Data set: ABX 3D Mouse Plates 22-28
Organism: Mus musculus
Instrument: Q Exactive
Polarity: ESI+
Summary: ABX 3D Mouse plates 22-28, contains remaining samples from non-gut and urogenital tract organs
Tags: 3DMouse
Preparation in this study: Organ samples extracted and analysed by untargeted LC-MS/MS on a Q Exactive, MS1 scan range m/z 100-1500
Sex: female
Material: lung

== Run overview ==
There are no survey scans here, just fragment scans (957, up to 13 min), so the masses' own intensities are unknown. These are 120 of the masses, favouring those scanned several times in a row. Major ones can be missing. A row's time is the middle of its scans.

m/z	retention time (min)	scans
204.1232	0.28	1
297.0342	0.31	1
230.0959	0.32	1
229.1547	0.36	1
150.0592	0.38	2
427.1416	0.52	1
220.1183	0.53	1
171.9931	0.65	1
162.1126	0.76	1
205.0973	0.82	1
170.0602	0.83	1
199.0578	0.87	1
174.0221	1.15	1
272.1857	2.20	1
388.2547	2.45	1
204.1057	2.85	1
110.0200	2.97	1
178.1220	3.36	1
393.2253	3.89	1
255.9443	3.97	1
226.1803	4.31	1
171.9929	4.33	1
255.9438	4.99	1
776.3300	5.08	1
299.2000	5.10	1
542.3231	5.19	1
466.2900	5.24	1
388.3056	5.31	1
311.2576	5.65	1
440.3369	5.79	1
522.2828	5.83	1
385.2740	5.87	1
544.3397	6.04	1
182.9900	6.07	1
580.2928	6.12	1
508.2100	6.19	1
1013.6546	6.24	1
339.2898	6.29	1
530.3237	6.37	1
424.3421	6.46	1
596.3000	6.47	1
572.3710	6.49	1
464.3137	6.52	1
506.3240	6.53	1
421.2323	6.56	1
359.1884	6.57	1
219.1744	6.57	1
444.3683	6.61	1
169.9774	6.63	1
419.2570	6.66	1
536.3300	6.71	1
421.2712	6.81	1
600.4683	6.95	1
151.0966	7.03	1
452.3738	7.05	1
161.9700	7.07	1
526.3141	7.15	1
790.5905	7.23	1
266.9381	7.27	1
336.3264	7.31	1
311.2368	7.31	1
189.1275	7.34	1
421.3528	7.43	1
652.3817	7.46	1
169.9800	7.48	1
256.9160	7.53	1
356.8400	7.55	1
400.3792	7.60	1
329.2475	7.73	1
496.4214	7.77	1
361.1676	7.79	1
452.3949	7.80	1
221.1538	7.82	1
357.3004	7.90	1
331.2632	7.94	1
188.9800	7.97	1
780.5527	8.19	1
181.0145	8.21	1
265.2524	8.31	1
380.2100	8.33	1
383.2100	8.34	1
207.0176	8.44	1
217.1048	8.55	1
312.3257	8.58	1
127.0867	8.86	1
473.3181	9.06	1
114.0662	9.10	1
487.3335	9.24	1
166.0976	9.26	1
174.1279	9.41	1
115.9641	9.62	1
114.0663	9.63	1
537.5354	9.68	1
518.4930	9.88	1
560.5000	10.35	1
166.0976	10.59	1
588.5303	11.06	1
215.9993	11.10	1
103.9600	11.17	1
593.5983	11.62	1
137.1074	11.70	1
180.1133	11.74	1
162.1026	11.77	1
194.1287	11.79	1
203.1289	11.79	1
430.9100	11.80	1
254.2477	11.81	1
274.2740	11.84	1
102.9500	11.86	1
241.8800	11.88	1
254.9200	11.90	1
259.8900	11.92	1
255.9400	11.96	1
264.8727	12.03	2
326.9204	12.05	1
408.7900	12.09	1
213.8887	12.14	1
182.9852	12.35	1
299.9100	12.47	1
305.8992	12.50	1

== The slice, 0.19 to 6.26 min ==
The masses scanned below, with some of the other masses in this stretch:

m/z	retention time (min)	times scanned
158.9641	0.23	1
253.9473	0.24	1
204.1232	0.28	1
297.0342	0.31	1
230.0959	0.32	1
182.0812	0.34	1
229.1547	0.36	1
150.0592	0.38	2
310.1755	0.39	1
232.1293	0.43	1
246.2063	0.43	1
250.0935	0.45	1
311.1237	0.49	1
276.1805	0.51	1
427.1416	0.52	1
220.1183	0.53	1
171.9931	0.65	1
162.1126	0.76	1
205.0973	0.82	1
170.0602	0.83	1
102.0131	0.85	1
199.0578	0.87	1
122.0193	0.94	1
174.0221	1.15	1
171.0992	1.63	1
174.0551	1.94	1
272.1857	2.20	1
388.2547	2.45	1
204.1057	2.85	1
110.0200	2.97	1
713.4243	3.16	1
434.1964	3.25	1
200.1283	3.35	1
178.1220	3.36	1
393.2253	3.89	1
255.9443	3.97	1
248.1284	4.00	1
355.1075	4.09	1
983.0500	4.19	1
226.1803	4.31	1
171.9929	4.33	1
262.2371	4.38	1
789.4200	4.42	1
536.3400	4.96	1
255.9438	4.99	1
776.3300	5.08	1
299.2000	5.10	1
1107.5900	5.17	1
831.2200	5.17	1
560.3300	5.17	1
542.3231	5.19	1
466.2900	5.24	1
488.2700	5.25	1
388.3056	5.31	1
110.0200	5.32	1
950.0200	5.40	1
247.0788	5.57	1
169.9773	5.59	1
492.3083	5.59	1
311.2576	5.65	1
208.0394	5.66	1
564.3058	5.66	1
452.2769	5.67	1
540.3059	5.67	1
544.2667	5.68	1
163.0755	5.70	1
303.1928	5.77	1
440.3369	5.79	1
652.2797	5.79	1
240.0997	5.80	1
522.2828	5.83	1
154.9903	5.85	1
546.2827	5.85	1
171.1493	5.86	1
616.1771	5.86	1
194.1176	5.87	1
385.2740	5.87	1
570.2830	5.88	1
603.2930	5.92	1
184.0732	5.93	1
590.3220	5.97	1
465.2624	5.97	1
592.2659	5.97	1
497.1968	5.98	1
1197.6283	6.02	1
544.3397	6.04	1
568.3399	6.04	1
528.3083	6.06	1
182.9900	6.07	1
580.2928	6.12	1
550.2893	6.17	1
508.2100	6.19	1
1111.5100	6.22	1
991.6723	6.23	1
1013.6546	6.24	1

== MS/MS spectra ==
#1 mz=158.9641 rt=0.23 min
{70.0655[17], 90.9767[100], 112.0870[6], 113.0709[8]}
Unknown.

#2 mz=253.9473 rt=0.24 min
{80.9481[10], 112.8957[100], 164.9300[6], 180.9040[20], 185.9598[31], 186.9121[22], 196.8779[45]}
Likely inorganic or metal-containing ion. A better scan would help confirm this.

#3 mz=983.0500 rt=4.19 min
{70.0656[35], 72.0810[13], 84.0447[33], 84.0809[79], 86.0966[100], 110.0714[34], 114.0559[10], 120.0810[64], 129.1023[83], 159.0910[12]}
Small ions: 129.1023 C6H13N2O+, 120.0810 C8H10N+, 110.0714 C5H8N3+, 86.0966 C5H12N+, 84.0809 C5H10N+, 84.0447 C4H6NO+, 72.0810 C4H10N+, 70.0656 C4H8N+. Possible markers: 120.0810 (phenylalanine immonium), 110.0714 (histidine immonium), 86.0966 (leucine or isoleucine immonium).

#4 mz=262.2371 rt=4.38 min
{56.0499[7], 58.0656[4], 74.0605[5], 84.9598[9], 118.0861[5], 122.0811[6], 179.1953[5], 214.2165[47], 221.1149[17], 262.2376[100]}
[M+H]+ of C14H31NO3; a weak lead is N,N-bis(2-hydroxyethyl)decan-1-amine oxide, CCCCCCCCCC[N+]([O-])(CCO)CCO or something close to it.
Peak formulas, by exact mass:
- 56.0499 C3H6N+
- 58.0656 C3H8N+
- 74.0605 C3H8NO+
- 118.0861 C5H12NO2+
- 122.0811 C4H12NO3+
- 214.2165 C13H28NO+ (CH4O2 lost)
- 262.2376 C14H32NO3+ precursor

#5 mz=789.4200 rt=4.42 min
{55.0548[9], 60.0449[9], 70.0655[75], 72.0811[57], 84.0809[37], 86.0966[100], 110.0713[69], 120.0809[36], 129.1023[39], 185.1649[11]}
Small ions: 129.1023 C6H13N2O+, 120.0809 C8H10N+, 110.0713 C5H8N3+, 86.0966 C5H12N+, 84.0809 C5H10N+, 72.0811 C4H10N+, 70.0655 C4H8N+, 60.0449 C2H6NO+, 55.0548 C4H7+. Possible markers: 120.0809 (phenylalanine immonium), 110.0713 (histidine immonium), 86.0966 (leucine or isoleucine immonium).

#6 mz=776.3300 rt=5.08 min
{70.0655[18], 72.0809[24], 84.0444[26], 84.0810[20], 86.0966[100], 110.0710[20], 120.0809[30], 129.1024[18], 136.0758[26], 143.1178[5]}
Small ions: 136.0758 C8H10NO+, 129.1024 C6H13N2O+, 120.0809 C8H10N+, 110.0710 C5H8N3+, 86.0966 C5H12N+, 84.0810 C5H10N+, 84.0444 C4H6NO+, 72.0809 C4H10N+, 70.0655 C4H8N+. Possible markers: 136.0758 (tyrosine immonium), 120.0809 (phenylalanine immonium), 110.0710 (histidine immonium).

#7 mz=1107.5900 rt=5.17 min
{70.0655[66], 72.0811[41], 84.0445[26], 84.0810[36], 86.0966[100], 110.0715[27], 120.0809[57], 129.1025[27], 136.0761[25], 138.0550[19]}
Small ions: 138.0550 C7H8NO2+, 136.0761 C8H10NO+, 129.1025 C6H13N2O+, 120.0809 C8H10N+, 110.0715 C5H8N3+, 86.0966 C5H12N+, 84.0810 C5H10N+, 84.0445 C4H6NO+, 72.0811 C4H10N+, 70.0655 C4H8N+. Possible markers: 136.0761 (tyrosine immonium), 120.0809 (phenylalanine immonium), 110.0715 (histidine immonium).

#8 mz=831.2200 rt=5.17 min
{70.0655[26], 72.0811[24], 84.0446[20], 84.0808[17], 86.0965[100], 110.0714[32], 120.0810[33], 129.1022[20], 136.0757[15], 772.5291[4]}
Small ions: 136.0757 C8H10NO+, 129.1022 C6H13N2O+, 120.0810 C8H10N+, 110.0714 C5H8N3+, 86.0965 C5H12N+, 84.0808 C5H10N+, 84.0446 C4H6NO+, 72.0811 C4H10N+, 70.0655 C4H8N+. Possible markers: 120.0810 (phenylalanine immonium), 110.0714 (histidine immonium), 86.0965 (leucine or isoleucine immonium).

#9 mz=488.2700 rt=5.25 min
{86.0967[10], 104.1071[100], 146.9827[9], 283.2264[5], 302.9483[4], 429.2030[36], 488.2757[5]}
Small ions: 104.1071 C5H14NO+, 86.0967 C5H12N+. Possible markers: 104.1071 (choline).

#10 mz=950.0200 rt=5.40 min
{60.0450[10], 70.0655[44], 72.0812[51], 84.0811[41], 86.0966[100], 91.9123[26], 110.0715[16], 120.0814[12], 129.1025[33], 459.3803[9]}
Small ions: 129.1025 C6H13N2O+, 120.0814 C8H10N+, 110.0715 C5H8N3+, 86.0966 C5H12N+, 84.0811 C5H10N+, 72.0812 C4H10N+, 70.0655 C4H8N+, 60.0450 C2H6NO+. Possible markers: 110.0715 (histidine immonium), 86.0966 (leucine or isoleucine immonium), 84.0811 (lysine or pipecolate immonium).

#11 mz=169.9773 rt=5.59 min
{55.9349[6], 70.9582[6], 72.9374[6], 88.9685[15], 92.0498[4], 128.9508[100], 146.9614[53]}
Likely inorganic or metal-containing ion.

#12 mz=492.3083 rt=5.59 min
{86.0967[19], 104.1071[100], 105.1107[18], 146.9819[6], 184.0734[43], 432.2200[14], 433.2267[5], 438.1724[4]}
Likely the lipid LPC 16:2 (C24H46NO7P, [M+H]+). Another ion of the same compound would help confirm this.
Peak formulas, by exact mass:
- 86.0967 C5H12N+
- 104.1071 C5H14NO+
- 184.0734 C5H15NO4P+

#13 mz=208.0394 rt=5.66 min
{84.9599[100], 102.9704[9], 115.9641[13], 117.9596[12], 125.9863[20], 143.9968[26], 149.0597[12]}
Probably not a sample metabolite as such: calcium adduct ion, CaC7H10N3O2+.

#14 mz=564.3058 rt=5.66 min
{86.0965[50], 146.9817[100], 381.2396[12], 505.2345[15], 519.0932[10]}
A weak lead: LPC 20:5, C28H48NO7P, [M+Na]+.
Peak formulas, by exact mass:
- 86.0965 C5H12N+
- 146.9817 C2H5NaO4P+
- 505.2345 C25H39NaO7P+ (C3H9N lost)

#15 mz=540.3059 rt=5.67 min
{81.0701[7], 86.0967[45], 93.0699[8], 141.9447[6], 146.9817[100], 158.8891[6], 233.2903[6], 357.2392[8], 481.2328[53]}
A weak lead: LPC 18:3, C26H48NO7P, [M+Na]+.
Peak formulas, by exact mass:
- 81.0701 C6H9+
- 86.0967 C5H12N+
- 93.0699 C7H9+
- 146.9817 C2H5NaO4P+
- 481.2328 C23H39NaO7P+ (C3H9N lost)

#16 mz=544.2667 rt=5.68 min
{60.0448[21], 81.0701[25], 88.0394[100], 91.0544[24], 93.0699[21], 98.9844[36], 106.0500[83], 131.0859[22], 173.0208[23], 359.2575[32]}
Likely the lipid LPS 20:5 (C26H42NO9P, [M+H]+).
Peak formulas, by exact mass:
- 60.0448 C2H6NO+
- 81.0701 C6H9+
- 88.0394 C3H6NO2+
- 91.0544 C7H7+
- 93.0699 C7H9+
- 98.9844 H4O4P+
- 106.0500 C3H8NO3+
- 131.0859 C10H11+
- 173.0208 C3H10O6P+
- 359.2575 C23H35O3+

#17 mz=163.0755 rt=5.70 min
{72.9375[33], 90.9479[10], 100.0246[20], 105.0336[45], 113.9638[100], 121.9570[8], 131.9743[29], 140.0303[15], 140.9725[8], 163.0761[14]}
Composition C10H11O2+; not identified further. Some main peaks are unassigned, so the spectrum may be mixed.

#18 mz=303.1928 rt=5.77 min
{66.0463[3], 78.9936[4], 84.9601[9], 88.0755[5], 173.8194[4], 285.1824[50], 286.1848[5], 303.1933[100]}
A weak lead: FA 17:3;O, C17H28O3, [M+Na]+. A better scan would help confirm this.
Peak formulas, by exact mass:
- 285.1824 C17H26NaO2+ (H2O lost)
- 303.1933 C17H28NaO3+ precursor

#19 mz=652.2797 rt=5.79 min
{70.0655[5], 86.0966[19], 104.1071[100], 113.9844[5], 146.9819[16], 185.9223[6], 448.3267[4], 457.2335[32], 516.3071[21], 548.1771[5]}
Small ions: 104.1071 C5H14NO+, 86.0966 C5H12N+, 70.0655 C4H8N+. Possible markers: 104.1071 (choline), 86.0966 (leucine or isoleucine immonium).

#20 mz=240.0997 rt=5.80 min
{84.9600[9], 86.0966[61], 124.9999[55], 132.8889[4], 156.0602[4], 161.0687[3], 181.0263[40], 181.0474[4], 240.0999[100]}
[M]+ of C8H19NO5P; a weak lead is C[N+](C)(C)CCOP(=O)(O)OCCC=O or something close to it. Class: Organic phosphoric acids and derivatives.
Peak formulas, by exact mass:
- 86.0966 C5H12N+
- 124.9999 C2H6O4P+
- 181.0263 C5H10O5P+ (C3H9N lost)
- 240.0999 C8H19NO5P+ precursor

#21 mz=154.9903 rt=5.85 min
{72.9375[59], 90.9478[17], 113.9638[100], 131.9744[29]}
Likely inorganic or metal-containing ion.

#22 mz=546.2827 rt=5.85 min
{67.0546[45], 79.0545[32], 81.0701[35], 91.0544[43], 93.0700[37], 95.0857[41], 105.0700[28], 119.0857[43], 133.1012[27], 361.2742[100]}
A weak lead: LPS 20:4, C26H44NO9P, [M+H]+.
Peak formulas, by exact mass:
- 67.0546 C5H7+
- 79.0545 C6H7+
- 81.0701 C6H9+
- 91.0544 C7H7+
- 93.0700 C7H9+
- 95.0857 C7H11+
- 105.0700 C8H9+
- 119.0857 C9H11+
- 133.1012 C10H13+
- 361.2742 C23H37O3+

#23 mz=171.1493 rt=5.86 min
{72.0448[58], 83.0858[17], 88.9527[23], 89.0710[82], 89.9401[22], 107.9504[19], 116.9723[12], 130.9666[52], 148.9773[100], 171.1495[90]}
Ion formula probably C9H19N2O+.

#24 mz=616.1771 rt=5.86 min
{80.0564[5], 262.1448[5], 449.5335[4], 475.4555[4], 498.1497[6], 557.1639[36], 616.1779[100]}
Ranked ion formulas (unconfirmed): C28H30N3O13+ 0.09.

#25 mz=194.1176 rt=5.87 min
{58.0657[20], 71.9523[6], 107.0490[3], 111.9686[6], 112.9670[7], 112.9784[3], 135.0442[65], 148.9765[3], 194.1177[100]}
[M]+ of C11H16NO2; best candidate, uncertain: (4-carboxyphenyl)methyl-trimethylazanium, C[N+](C)(C)Cc1ccc(C(=O)O)cc1.
Structure candidates for C11H16NO2 [M]+, most likely first:
- (4-carboxyphenyl)methyl-trimethylazanium, C[N+](C)(C)Cc1ccc(C(=O)O)cc1, p=52%
- not listed, p=48%
Peak formulas, by exact mass:
- 58.0657 C3H8N+
- 107.0490 C7H7O+ (C4H9NO lost)
- 135.0442 C8H7O2+ (C3H9N lost)
- 194.1177 C11H16NO2+ precursor

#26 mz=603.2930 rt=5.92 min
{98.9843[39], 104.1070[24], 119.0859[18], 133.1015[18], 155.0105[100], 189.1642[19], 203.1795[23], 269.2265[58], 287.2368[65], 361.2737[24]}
Ion formula probably C29H48O11P+.
Peak formulas, by exact mass:
- 98.9843 H4O4P+
- 119.0859 C9H11+
- 133.1015 C10H13+
- 155.0105 C3H8O5P+
- 189.1642 C14H21+
- 203.1795 C15H23+
- 269.2265 C20H29+
- 287.2368 C20H31O+
- 361.2737 C23H37O3+

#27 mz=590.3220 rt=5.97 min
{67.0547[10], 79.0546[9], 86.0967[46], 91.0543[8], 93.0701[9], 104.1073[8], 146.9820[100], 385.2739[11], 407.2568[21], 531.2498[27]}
A weak lead: LPC 22:6, C30H50NO7P, [M+Na]+.
Peak formulas, by exact mass:
- 67.0547 C5H7+
- 79.0546 C6H7+
- 86.0967 C5H12N+
- 91.0543 C7H7+
- 93.0701 C7H9+
- 104.1073 C5H14NO+
- 146.9820 C2H5NaO4P+
- 385.2739 C25H37O3+
- 531.2498 C27H41NaO7P+ (C3H9N lost)

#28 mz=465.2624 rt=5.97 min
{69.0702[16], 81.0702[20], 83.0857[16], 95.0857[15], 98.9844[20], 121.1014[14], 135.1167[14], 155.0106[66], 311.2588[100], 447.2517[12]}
A weak lead: LPG 16:1, C22H43O9P, [M+H-H2O]+.
Peak formulas, by exact mass:
- 69.0702 C5H9+
- 81.0702 C6H9+
- 83.0857 C6H11+
- 95.0857 C7H11+
- 98.9844 H4O4P+
- 121.1014 C9H13+
- 135.1167 C10H15+
- 155.0106 C3H8O5P+
- 311.2588 C19H35O3+
- 447.2517 C22H40O7P+ (H2O lost)

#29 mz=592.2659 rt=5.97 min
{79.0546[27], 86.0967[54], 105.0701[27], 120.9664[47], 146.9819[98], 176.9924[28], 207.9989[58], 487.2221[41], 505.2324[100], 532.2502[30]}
A weak lead: LPS 22:6, C28H44NO9P, [M+Na]+.
Peak formulas, by exact mass:
- 79.0546 C6H7+
- 86.0967 C5H12N+
- 105.0701 C8H9+
- 146.9819 C2H5NaO4P+
- 176.9924 C3H7NaO5P+
- 207.9989 C3H8NNaO6P+
- 487.2221 C25H37NaO6P+
- 505.2324 C25H39NaO7P+ (C3H5NO2 lost)

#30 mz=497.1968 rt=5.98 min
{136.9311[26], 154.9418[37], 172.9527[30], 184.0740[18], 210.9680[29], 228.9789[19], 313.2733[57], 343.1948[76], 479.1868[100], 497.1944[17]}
Losses from the precursor: H2O to 479.1868.

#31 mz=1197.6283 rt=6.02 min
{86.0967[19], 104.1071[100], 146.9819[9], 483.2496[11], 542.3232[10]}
Small ions: 104.1071 C5H14NO+, 86.0967 C5H12N+. Possible markers: 104.1071 (choline), 86.0967 (leucine or isoleucine immonium).

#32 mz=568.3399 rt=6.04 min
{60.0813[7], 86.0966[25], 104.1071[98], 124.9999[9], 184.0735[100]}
Comes out with scan 27, and the two masses fit one molecule, C30H50NO7P, as [M+Na]+ there and [M+H]+ here. Lipid: LPC 22:6 (C30H50NO7P, [M+H]+).
Peak formulas, by exact mass:
- 60.0813 C3H10N+
- 86.0966 C5H12N+
- 104.1071 C5H14NO+
- 124.9999 C2H6O4P+
- 184.0735 C5H15NO4P+

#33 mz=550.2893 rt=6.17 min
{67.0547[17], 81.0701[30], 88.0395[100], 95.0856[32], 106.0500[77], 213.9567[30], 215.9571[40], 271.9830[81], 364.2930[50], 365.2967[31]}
A weak lead: LPE 22:5, C27H46NO7P, [M+Na]+. A better scan would help confirm this.
Peak formulas, by exact mass:
- 67.0547 C5H7+
- 81.0701 C6H9+
- 88.0395 C3H6NO2+
- 95.0856 C7H11+
- 106.0500 C3H8NO3+

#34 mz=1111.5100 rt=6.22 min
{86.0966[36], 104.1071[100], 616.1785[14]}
Small ions: 104.1071 C5H14NO+, 86.0966 C5H12N+. Possible markers: 104.1071 (choline), 86.0966 (leucine or isoleucine immonium).

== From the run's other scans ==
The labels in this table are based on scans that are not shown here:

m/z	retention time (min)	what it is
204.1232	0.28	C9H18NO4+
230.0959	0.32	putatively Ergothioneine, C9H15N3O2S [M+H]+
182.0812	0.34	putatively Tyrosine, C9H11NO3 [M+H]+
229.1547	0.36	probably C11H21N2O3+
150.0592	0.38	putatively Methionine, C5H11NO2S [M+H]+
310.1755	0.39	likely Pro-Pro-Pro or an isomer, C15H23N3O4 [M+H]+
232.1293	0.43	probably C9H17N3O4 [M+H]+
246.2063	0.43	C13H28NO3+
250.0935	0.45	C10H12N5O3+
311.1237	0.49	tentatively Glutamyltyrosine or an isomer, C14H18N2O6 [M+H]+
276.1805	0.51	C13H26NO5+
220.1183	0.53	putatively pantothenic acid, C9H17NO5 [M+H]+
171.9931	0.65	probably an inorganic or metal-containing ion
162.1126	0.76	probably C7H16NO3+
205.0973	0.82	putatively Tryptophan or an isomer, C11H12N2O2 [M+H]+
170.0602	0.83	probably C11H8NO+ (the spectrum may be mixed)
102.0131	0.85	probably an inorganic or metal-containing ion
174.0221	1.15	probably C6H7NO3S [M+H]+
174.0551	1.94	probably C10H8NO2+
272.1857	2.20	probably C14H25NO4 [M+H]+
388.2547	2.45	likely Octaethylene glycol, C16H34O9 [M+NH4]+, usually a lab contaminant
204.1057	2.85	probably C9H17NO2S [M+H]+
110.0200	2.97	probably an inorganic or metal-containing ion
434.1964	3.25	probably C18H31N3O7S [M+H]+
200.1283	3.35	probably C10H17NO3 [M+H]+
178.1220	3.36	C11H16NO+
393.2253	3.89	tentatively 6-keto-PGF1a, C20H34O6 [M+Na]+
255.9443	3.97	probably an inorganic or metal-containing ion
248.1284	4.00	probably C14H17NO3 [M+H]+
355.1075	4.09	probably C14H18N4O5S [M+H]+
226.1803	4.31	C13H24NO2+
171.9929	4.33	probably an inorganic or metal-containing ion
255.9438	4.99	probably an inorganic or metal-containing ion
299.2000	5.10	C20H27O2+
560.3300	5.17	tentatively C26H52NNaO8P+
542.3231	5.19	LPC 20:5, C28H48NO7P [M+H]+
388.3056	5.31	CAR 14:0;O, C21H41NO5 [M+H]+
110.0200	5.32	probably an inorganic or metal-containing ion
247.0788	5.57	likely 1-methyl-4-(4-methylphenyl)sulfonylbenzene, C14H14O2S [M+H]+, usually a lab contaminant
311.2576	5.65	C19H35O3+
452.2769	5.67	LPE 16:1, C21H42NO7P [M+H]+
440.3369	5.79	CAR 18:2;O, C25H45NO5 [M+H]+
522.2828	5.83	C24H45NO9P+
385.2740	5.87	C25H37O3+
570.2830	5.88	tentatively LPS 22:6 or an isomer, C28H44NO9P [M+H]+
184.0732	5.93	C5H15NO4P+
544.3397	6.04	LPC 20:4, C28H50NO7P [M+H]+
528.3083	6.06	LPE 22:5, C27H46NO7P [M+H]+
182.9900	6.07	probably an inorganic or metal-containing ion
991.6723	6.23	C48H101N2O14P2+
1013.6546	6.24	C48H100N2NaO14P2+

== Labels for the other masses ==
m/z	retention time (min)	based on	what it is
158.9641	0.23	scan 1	unknown
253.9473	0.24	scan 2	probably an inorganic or metal-containing ion
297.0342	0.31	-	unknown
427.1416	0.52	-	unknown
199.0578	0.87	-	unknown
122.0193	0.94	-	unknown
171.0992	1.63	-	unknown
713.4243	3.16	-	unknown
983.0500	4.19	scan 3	unknown
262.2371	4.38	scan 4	tentatively N,N-bis(2-hydroxyethyl)decan-1-amine oxide or an isomer, C14H31NO3 [M+H]+, usually a lab contaminant
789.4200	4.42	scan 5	unknown
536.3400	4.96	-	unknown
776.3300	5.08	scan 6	unknown
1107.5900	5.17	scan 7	unknown
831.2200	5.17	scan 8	unknown
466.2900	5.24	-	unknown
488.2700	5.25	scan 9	unknown
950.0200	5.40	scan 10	unknown
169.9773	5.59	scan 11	probably an inorganic or metal-containing ion
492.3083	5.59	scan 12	likely LPC 16:2, C24H46NO7P [M+H]+
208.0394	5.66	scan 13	probably a calcium adduct ion
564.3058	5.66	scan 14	tentatively LPC 20:5, C28H48NO7P [M+Na]+
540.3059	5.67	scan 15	tentatively LPC 18:3, C26H48NO7P [M+Na]+
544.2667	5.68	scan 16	likely LPS 20:5, C26H42NO9P [M+H]+
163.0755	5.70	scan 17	probably C10H11O2+ (the spectrum may be mixed)
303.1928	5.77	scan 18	tentatively FA 17:3;O, C17H28O3 [M+Na]+
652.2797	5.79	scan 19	unknown
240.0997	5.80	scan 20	tentatively C[N+](C)(C)CCOP(=O)(O)OCCC=O or an isomer, C8H19NO5P [M]+
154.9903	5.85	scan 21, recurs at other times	probably an inorganic or metal-containing ion (perhaps background, or a peak's tail)
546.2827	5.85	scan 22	tentatively LPS 20:4, C26H44NO9P [M+H]+
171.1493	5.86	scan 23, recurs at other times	tentatively C9H19N2O+ (perhaps background, or a peak's tail)
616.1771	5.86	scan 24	unknown
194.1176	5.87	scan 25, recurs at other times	tentatively (4-carboxyphenyl)methyl-trimethylazanium, C11H16NO2 [M]+, usually a lab contaminant (perhaps background, or a peak's tail)
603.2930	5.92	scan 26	tentatively C29H48O11P+
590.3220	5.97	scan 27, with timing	probably [M+Na]+ of the molecule that gives 568.3399 (LPC 22:6)
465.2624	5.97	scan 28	tentatively LPG 16:1, C22H43O9P [M+H-H2O]+
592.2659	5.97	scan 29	tentatively LPS 22:6, C28H44NO9P [M+Na]+
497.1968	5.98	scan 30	unknown
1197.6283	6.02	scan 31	unknown
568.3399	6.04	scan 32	LPC 22:6, C30H50NO7P [M+H]+
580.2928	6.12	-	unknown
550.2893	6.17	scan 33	tentatively LPE 22:5, C27H46NO7P [M+Na]+
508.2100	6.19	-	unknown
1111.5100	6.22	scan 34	unknown

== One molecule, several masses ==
- At 6.04 min, 2 masses probably come from one molecule, LPC 22:6 (C30H50NO7P): 568.3399 [M+H]+ and 590.3220 [M+Na]+.